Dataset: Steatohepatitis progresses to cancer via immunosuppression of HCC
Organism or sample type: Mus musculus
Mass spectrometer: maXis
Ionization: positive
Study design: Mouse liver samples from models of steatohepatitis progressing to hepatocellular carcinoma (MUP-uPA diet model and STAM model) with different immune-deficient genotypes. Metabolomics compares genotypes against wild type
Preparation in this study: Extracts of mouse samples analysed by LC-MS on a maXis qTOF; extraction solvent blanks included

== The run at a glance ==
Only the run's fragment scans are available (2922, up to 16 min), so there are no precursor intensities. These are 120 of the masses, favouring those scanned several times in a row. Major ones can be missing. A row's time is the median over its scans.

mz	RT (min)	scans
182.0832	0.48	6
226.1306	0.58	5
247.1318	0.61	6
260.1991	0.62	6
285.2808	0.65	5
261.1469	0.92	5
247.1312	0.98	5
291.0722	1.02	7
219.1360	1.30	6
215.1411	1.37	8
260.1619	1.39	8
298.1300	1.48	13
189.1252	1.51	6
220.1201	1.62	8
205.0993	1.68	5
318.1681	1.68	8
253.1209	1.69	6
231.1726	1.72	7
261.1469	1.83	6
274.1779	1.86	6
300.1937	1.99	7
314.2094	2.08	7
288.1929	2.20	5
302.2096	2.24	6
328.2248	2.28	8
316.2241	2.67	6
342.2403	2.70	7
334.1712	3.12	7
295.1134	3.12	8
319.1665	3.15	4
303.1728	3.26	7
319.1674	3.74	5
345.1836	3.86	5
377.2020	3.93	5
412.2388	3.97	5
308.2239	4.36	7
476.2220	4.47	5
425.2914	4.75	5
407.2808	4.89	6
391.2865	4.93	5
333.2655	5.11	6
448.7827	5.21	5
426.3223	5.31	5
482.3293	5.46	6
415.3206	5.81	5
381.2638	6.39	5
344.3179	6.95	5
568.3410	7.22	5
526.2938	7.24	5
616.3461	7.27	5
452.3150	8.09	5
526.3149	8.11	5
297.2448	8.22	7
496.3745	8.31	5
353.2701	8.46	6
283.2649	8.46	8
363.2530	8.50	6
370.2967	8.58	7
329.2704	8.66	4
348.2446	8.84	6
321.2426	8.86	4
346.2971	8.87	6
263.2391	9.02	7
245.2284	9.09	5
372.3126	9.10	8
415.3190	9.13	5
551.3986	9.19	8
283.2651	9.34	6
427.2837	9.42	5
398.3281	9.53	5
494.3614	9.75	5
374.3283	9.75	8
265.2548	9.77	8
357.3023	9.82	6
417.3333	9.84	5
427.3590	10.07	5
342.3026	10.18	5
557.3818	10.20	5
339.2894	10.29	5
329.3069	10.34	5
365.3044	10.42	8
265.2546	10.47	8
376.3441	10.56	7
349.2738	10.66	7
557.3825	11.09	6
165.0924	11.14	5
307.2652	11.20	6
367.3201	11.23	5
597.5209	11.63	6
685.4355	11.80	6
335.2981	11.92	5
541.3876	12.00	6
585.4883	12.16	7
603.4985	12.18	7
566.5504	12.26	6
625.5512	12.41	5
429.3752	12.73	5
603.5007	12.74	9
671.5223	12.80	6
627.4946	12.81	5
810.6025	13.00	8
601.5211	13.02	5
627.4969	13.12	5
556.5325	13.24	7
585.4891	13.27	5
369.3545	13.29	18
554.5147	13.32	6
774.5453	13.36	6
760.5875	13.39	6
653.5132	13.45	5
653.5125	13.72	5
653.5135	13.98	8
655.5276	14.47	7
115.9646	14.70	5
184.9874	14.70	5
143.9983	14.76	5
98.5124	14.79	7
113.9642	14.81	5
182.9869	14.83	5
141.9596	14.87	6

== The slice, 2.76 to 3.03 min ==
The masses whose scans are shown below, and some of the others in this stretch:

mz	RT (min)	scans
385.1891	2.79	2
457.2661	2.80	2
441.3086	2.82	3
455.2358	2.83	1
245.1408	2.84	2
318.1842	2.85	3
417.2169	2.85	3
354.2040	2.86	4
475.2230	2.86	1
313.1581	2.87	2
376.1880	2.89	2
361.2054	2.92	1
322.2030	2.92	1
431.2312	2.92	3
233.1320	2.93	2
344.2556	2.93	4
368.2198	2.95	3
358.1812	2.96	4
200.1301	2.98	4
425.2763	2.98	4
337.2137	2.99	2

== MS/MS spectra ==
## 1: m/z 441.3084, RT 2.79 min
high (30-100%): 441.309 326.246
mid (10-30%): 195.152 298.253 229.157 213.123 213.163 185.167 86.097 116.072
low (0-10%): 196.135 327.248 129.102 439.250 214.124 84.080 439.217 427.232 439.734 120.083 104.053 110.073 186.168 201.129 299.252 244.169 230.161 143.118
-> Ion formula probably C22H41N4O5+.
Peak assignments: 441.309 = precursor; 326.246 = C17H32N3O3+ (C5H9NO2 lost); 299.252 = C20H31N2+; 229.157 = C11H21N2O3+; 213.163 = C11H21N2O2+; 213.123 = C10H17N2O3+; 201.129 = C14H17O+; 196.135 = C11H18NO2+; 185.167 = C10H21N2O+; 143.118 = C7H15N2O+; 129.102 = C6H13N2O+; 116.072 = C5H10NO2+; 110.073 = C5H8N3+; 86.097 = C5H12N+; 84.080 = C5H10N+

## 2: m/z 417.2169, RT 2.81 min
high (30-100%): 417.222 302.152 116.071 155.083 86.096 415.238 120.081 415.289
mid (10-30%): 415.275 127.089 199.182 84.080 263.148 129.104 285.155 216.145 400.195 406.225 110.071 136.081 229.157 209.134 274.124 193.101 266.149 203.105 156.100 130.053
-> Small ions: 129.104 C6H13N2O+, 116.071 C5H10NO2+, 86.096 C5H12N+. Often a marker: 86.096 (leucine or isoleucine immonium); isomers are possible.

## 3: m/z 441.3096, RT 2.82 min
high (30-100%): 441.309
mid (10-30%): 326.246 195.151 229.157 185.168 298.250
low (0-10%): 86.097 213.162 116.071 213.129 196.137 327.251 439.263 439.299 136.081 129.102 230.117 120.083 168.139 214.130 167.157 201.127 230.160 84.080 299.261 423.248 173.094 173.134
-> Ion C22H41N4O5+, likely [M+H]+ of C22H40N4O5; structure open.
Peak assignments: 441.309 = precursor; 326.246 = C17H32N3O3+ (C5H9NO2 lost); 299.261 = C18H35O3+ (C4H6N4O2 lost); 298.250 = C16H32N3O2+ (C6H9NO3 lost); 229.157 = C11H21N2O3+; 213.162 = C11H21N2O2+; 213.129 = C15H17O+; 195.151 = C11H19N2O+; 173.134 = C13H17+; 173.094 = C7H13N2O3+; 168.139 = C10H18NO+; 129.102 = C6H13N2O+; 116.071 = C5H10NO2+; 86.097 = C5H12N+

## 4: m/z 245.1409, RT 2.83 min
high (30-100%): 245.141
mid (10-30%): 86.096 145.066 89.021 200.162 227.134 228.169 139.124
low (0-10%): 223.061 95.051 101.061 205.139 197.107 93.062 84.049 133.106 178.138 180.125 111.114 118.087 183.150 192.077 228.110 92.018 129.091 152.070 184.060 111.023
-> Small ions: 139.124 C8H15N2+, 101.061 C5H9O2+, 95.051 C6H7O+, 86.096 C5H12N+. Often a marker: 86.096 (leucine or isoleucine immonium); isomers are possible.

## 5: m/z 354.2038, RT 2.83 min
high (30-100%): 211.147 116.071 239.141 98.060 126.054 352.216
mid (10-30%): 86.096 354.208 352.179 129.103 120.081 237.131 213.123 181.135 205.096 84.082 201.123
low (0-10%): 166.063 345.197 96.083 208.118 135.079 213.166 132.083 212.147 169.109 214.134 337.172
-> Ion formula probably C17H28N3O5+.
Peak assignments: 354.208 = precursor; 239.141 = C12H19N2O3+ (C5H9NO2 lost); 213.166 = C16H21+ (CH7N3O5 lost); 213.123 = C10H17N2O3+ (C7H11NO2 lost); 211.147 = C16H19+; 208.118 = C8H18NO5+ (C9H10N2 lost); 201.123 = C9H17N2O3+ (C8H11NO2 lost); 181.135 = C10H17N2O+ (C7H11NO4 lost); 129.103 = C6H13N2O+; 126.054 = C6H8NO2+; 120.081 = C8H10N+; 116.071 = C5H10NO2+; 98.060 = C5H8NO+; 86.096 = C5H12N+; 84.082 = C5H10N+

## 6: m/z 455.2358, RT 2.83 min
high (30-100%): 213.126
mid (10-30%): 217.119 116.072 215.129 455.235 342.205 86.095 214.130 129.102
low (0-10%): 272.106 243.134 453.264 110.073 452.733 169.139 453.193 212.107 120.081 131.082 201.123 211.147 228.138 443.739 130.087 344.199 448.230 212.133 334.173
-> Small ions: 120.081 C8H10N+, 116.072 C5H10NO2+.

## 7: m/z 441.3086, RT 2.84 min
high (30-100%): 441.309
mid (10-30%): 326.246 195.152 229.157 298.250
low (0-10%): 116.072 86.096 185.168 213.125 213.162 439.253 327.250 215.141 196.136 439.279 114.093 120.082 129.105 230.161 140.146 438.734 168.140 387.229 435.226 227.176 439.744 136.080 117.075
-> Ion C22H41N4O5+, likely [M+H]+ of C22H40N4O5; structure open.
Peak assignments: 441.309 = precursor; 326.246 = C17H32N3O3+ (C5H9NO2 lost); 298.250 = C16H32N3O2+ (C6H9NO3 lost); 229.157 = C11H21N2O3+; 227.176 = C12H23N2O2+; 215.141 = C10H19N2O3+; 213.162 = C11H21N2O2+; 213.125 = C10H17N2O3+; 196.136 = C11H18NO2+; 168.140 = C10H18NO+; 120.082 = C8H10N+; 116.072 = C5H10NO2+; 114.093 = C6H12NO+; 86.096 = C5H12N+

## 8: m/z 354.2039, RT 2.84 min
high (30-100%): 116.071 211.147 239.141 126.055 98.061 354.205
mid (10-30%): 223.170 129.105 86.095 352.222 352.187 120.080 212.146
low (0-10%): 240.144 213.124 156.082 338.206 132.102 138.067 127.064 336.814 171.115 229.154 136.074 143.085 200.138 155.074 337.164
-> Ion C17H28N3O5+, likely [M+H]+ of C17H27N3O5; structure open. Class: Carboxylic acids and derivatives.
Ranked candidates for C17H27N3O5 [M+H]+: CCC(C)C(NC(=O)C1CCCN1C=O)C(=O)N1CCCC1C(=O)O (in silico), p=0.12; CC(C)CC(NC(=O)C1CCCN1C=O)C(=O)N1CCCC1C(=O)O (in silico), p=0.06; none of these, p=0.82
Peak assignments: 354.205 = precursor; 239.141 = C12H19N2O3+ (C5H9NO2 lost); 223.170 = C14H23O2+ (C3H5N3O3 lost); 213.124 = C10H17N2O3+ (C7H11NO2 lost); 212.146 = C15H18N+; 156.082 = C11H10N+; 143.085 = C11H11+; 138.067 = C6H8N3O+; 132.102 = C6H14NO2+; 126.055 = C6H8NO2+; 120.080 = C8H10N+; 116.071 = C5H10NO2+; 98.061 = C5H8NO+

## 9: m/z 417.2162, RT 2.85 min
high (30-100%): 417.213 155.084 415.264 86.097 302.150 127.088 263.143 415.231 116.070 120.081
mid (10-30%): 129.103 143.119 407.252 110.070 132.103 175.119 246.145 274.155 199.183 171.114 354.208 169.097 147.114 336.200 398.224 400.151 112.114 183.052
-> Ion C21H29N4O5+, likely [M+H]+ of C21H28N4O5; structure open. This scan alone may not settle the call.
Peak assignments: 417.213 = precursor; 302.150 = C16H20N3O3+ (C5H9NO2 lost); 274.155 = C15H20N3O2+ (C6H9NO3 lost); 263.143 = C19H19O+ (C2H10N4O4 lost); 246.145 = C10H20N3O4+ (C11H9NO lost); 199.183 = C11H23N2O+; 183.052 = C6H7N4O3+; 175.119 = C6H15N4O2+; 171.114 = C8H15N2O2+; 169.097 = C8H13N2O2+; 147.114 = C6H15N2O2+; 143.119 = C7H15N2O+; 132.103 = C6H14NO2+; 129.103 = C6H13N2O+; 127.088 = C6H11N2O+; 120.081 = C8H10N+; 112.114 = C7H14N+; 86.097 = C5H12N+

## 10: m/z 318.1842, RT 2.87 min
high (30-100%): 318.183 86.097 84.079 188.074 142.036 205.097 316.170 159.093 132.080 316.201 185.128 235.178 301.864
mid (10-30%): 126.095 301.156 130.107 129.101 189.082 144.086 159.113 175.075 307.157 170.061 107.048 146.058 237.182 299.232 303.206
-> Composition C17H24N3O3+; not identified further. This scan alone may not settle the call.

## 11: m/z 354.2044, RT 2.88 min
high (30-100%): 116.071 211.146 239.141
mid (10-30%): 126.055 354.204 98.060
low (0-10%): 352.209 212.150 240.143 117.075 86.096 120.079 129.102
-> Ion C17H28N3O5+, likely [M+H]+ of C17H27N3O5; structure open. Class: Carboxylic acids and derivatives.
Ranked candidates for C17H27N3O5 [M+H]+: CCC(C)C(NC(=O)C1CCCN1C=O)C(=O)N1CCCC1C(=O)O (in silico), p=0.12; CC(C)CC(NC(=O)C1CCCN1C=O)C(=O)N1CCCC1C(=O)O (in silico), p=0.06; none of these, p=0.82
Peak assignments: 354.204 = precursor; 239.141 = C12H19N2O3+ (C5H9NO2 lost); 211.146 = C11H19N2O2+ (C6H9NO3 lost); 126.055 = C6H8NO2+; 116.071 = C5H10NO2+; 98.060 = C5H8NO+

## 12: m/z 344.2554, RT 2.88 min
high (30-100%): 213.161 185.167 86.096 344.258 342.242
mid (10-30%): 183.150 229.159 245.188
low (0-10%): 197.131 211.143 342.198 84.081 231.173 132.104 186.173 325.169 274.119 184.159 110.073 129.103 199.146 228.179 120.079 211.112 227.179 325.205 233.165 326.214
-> Ion C17H34N3O4+, likely [M+H]+ of C17H33N3O4; structure open. Class: Polypeptides.
Peak assignments: 344.258 = precursor; 245.188 = C12H25N2O3+ (C5H9NO lost); 231.173 = C11H23N2O3+ (C6H11NO lost); 229.159 = C16H21O+; 213.161 = C11H21N2O2+ (C6H13NO2 lost); 199.146 = C10H19N2O2+ (C7H15NO2 lost); 197.131 = C10H17N2O2+ (C7H17NO2 lost); 185.167 = C10H21N2O+ (C7H13NO3 lost); 183.150 = C10H19N2O+ (C7H15NO3 lost); 129.103 = C6H13N2O+; 86.096 = C5H12N+; 84.081 = C5H10N+

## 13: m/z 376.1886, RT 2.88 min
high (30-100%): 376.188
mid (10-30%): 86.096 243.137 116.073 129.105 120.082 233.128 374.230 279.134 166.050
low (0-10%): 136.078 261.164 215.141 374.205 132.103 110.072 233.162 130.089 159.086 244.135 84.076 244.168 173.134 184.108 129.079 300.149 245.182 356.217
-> Comes out with scan 8, and together they fit one molecule, C17H27N3O5, as [M+H]+ there and [M+Na]+ here. Going by this scan only: Ion formula probably C19H26N3O5+. Another ion of the same compound would help confirm this.
Peak assignments: 376.188 = precursor; 279.134 = C14H19N2O4+ (C5H7NO lost); 244.135 = C15H18NO2+ (C4H8N2O3 lost); 243.137 = C11H19N2O4+ (C8H7NO lost); 233.128 = C13H17N2O2+ (C6H9NO3 lost); 215.141 = C10H19N2O3+ (C9H7NO2 lost); 184.108 = C8H14N3O2+ (C11H12O3 lost); 173.134 = C13H17+; 166.050 = C8H8NO3+; 132.103 = C6H14NO2+; 120.082 = C8H10N+; 110.072 = C5H8N3+; 86.096 = C5H12N+

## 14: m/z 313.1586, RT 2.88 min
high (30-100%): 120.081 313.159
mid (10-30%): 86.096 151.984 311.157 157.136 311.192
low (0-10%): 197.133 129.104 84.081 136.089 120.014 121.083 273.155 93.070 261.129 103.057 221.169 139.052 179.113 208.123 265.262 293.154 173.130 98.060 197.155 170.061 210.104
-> Tentatively Phe-Phe, NC(Cc1ccccc1)C(=O)NC(Cc1ccccc1)C(=O)O or a related isomer (C18H20N2O3, [M+H]+). This scan alone may not settle the call.
Peak assignments: 313.159 = precursor; 197.133 = C15H17+ (C3H4N2O3 lost); 170.061 = C11H8NO+ (C7H13NO2 lost); 139.052 = C6H7N2O2+ (C12H14O lost); 129.104 = C6H13N2O+ (C12H8O2 lost); 120.081 = C8H10N+ (C10H11NO3 lost); 98.060 = C5H8NO+; 93.070 = C7H9+; 86.096 = C5H12N+; 84.081 = C5H10N+

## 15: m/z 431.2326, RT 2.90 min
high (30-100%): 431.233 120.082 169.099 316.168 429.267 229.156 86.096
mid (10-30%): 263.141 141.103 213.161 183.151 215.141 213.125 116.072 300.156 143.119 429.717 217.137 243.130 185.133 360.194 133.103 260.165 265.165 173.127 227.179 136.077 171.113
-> Ion C22H31N4O5+, likely [M+H]+ of C22H30N4O5; structure open.
Ranked candidates for C22H30N4O5 [M+H]+: CC(NC(=O)C1CCCN1)C(=O)NC(Cc1ccccc1)C(=O)N1CCCC1C(=O)O (in silico), p=0.07; CC(N)C(=O)N1CCCC1C(=O)NC(Cc1ccccc1)C(=O)N1CCCC1C(=O)O (in silico), p=0.04; none of these, p=0.89
Peak assignments: 431.233 = precursor; 360.194 = C19H26N3O4+ (C3H5NO lost); 316.168 = C17H22N3O3+ (C5H9NO2 lost); 300.156 = C13H22N3O5+ (C9H9N lost); 263.141 = C14H19N2O3+ (C8H12N2O2 lost); 260.165 = C16H22NO2+ (C6H9N3O3 lost); 229.156 = C11H21N2O3+; 227.179 = C17H23+; 215.141 = C10H19N2O3+; 213.161 = C11H21N2O2+; 213.125 = C10H17N2O3+; 185.133 = C14H17+; 183.151 = C10H19N2O+; 171.113 = C8H15N2O2+; 169.099 = C8H13N2O2+; 143.119 = C7H15N2O+; 141.103 = C7H13N2O+; 136.077 = C8H10NO+; 120.082 = C8H10N+; 116.072 = C5H10NO2+; 86.096 = C5H12N+

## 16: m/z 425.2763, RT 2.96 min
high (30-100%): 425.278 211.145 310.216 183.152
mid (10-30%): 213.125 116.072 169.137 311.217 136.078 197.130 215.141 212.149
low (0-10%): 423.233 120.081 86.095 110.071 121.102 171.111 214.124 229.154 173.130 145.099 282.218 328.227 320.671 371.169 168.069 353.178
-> Ion C21H37N4O5+, likely [M+H]+ of C21H36N4O5; structure open.
Ranked candidates for C21H36N4O5 [M+H]+: CC(C)CC(N)C(=O)N1CCCC1C(=O)NC(C(=O)N1CCCC1C(=O)O)C(C)C (in silico), p=0.07; CCC(C)C(N)C(=O)N1CCCC1C(=O)NC(C(=O)N1CCCC1C(=O)O)C(C)C (in silico), p=0.05; none of these, p=0.88
Peak assignments: 425.278 = precursor; 328.227 = C16H30N3O4+ (C5H7NO lost); 282.218 = C15H28N3O2+ (C6H9NO3 lost); 229.154 = C11H21N2O3+ (C10H16N2O2 lost); 215.141 = C10H19N2O3+; 214.124 = C14H16NO+; 213.125 = C10H17N2O3+; 211.145 = C11H19N2O2+; 197.130 = C10H17N2O2+; 173.130 = C8H17N2O2+; 145.099 = C6H13N2O2+; 121.102 = C9H13+; 120.081 = C8H10N+; 116.072 = C5H10NO2+; 110.071 = C5H8N3+

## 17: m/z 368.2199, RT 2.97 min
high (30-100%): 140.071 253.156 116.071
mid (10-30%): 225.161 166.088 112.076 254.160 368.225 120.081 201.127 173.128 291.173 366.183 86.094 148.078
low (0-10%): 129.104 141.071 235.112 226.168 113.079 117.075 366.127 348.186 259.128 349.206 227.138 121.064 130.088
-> Ion C18H30N3O5+, likely [M+H]+ of C18H29N3O5; structure open. Class: Polypeptides.
Ranked candidates for C18H29N3O5 [M+H]+: CCC(C)C(NC(=O)C1CCCN1C(C)=O)C(=O)N1CCCC1C(=O)O (in silico), p=0.09; CC(=O)N1CCCC1C(=O)NC(CC(C)C)C(=O)N1CCCC1C(=O)O (in silico), p=0.08; none of these, p=0.83
Peak assignments: 291.173 = C16H23N2O3+ (C2H7NO2 lost); 253.156 = C13H21N2O3+ (C5H9NO2 lost); 235.112 = C17H15O+; 227.138 = C11H19N2O3+ (C7H11NO2 lost); 225.161 = C12H21N2O2+ (C6H9NO3 lost); 201.127 = C14H17O+ (C4H13N3O4 lost); 173.128 = C8H17N2O2+ (C10H13NO3 lost); 166.088 = C9H12NO2+; 148.078 = C9H10NO+; 141.071 = C11H9+; 140.071 = C7H10NO2+; 129.104 = C6H13N2O+; 120.081 = C8H10N+; 116.071 = C5H10NO2+; 112.076 = C6H10NO+

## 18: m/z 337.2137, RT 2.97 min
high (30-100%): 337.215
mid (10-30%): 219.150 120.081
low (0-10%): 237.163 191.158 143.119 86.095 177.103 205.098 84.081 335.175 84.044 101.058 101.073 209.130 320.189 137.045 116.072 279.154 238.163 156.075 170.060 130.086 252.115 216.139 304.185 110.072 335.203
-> Ion formula probably C18H29N2O4+.
Peak assignments: 337.215 = precursor; 320.189 = C18H26NO4+ (NH3 lost); 237.163 = C13H21N2O2+ (C5H8O2 lost); 219.150 = C13H19N2O+ (C5H10O3 lost); 216.139 = C14H18NO+ (C4H11NO3 lost); 209.130 = C11H17N2O2+ (C7H12O2 lost); 205.098 = C11H13N2O2+ (C7H16O2 lost); 177.103 = C10H13N2O+ (C8H16O3 lost); 170.060 = C11H8NO+; 143.119 = C7H15N2O+ (C11H14O3 lost); 130.086 = C6H12NO2+; 120.081 = C8H10N+; 116.072 = C5H10NO2+; 84.081 = C5H10N+; 84.044 = C4H6NO+

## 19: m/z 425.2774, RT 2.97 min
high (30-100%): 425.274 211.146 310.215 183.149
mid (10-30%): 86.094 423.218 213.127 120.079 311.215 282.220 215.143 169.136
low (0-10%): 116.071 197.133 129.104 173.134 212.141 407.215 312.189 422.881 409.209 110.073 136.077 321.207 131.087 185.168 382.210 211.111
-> Ion C21H37N4O5+, likely [M+H]+ of C21H36N4O5; structure open.
Ranked candidates for C21H36N4O5 [M+H]+: CC(C)CC(N)C(=O)N1CCCC1C(=O)NC(C(=O)N1CCCC1C(=O)O)C(C)C (in silico), p=0.07; CCC(C)C(N)C(=O)N1CCCC1C(=O)NC(C(=O)N1CCCC1C(=O)O)C(C)C (in silico), p=0.05; none of these, p=0.88
Peak assignments: 425.274 = precursor; 310.215 = C16H28N3O3+ (C5H9NO2 lost); 282.220 = C15H28N3O2+ (C6H9NO3 lost); 215.143 = C15H19O+; 212.141 = C10H18N3O2+; 211.146 = C11H19N2O2+; 197.133 = C15H17+; 183.149 = C10H19N2O+; 173.134 = C13H17+; 169.136 = C9H17N2O+; 136.077 = C8H10NO+; 131.087 = C10H11+; 129.104 = C6H13N2O+; 116.071 = C5H10NO2+

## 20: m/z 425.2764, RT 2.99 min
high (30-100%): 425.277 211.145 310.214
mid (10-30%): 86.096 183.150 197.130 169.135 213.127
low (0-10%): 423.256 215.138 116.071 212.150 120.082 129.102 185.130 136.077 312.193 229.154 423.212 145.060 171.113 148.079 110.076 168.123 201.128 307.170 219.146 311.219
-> Ion C21H37N4O5+, likely [M+H]+ of C21H36N4O5; structure open.
Ranked candidates for C21H36N4O5 [M+H]+: CC(C)CC(N)C(=O)N1CCCC1C(=O)NC(C(=O)N1CCCC1C(=O)O)C(C)C (in silico), p=0.07; CCC(C)C(N)C(=O)N1CCCC1C(=O)NC(C(=O)N1CCCC1C(=O)O)C(C)C (in silico), p=0.05; none of these, p=0.88
Peak assignments: 425.277 = precursor; 312.193 = C15H26N3O4+ (C6H11NO lost); 310.214 = C16H28N3O3+ (C5H9NO2 lost); 229.154 = C11H21N2O3+ (C10H16N2O2 lost); 219.146 = C8H19N4O3+; 211.145 = C11H19N2O2+; 201.128 = C14H17O+; 197.130 = C10H17N2O2+; 185.130 = C9H17N2O2+; 183.150 = C10H19N2O+; 171.113 = C8H15N2O2+; 169.135 = C9H17N2O+; 145.060 = C5H9N2O3+; 136.077 = C8H10NO+; 129.102 = C6H13N2O+; 120.082 = C8H10N+; 116.071 = C5H10NO2+; 86.096 = C5H12N+

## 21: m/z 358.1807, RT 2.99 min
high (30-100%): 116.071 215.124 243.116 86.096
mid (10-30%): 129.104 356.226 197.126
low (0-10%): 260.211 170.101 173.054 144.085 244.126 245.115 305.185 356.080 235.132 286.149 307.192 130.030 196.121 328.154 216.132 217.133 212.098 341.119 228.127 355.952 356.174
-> Ion C16H28N3O4S+, likely [M+H]+ of C16H27N3O4S; structure open. Class: Carboxylic acids and derivatives. This scan alone may not settle the call.
Peak assignments: 286.149 = C14H24NO3S+ (C2H4N2O lost); 243.116 = C11H19N2O2S+ (C5H9NO2 lost); 217.133 = C13H17N2O+; 170.101 = C9H16NS+ (C7H12N2O4 lost); 144.085 = C7H14NS+; 129.104 = C6H13N2O+; 116.071 = C5H10NO2+; 86.096 = C5H12N+

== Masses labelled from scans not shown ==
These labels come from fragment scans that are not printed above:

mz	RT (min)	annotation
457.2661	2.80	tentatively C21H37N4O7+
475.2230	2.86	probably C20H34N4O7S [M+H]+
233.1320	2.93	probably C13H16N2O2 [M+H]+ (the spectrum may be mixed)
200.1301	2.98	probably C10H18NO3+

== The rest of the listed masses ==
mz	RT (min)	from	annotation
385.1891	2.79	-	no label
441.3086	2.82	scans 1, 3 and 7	probably C22H40N4O5 [M+H]+
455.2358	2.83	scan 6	no label
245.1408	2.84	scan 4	no label
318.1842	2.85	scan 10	probably C17H24N3O3+
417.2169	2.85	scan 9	probably C21H28N4O5 [M+H]+
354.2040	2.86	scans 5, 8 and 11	probably C17H27N3O5 [M+H]+
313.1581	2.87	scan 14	tentatively Phe-Phe or an isomer, C18H20N2O3 [M+H]+
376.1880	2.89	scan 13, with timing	tentatively C19H26N3O5+, though it may just be [M+Na]+ of the molecule that gives 354.2040 (C17H27N3O5)
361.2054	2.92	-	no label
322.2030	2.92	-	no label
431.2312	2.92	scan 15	probably C22H30N4O5 [M+H]+
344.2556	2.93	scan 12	probably C17H33N3O4 [M+H]+
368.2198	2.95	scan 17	probably C18H29N3O5 [M+H]+
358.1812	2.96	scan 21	probably C16H27N3O4S [M+H]+
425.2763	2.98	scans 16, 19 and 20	probably C21H36N4O5 [M+H]+
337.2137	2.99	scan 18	tentatively C18H29N2O4+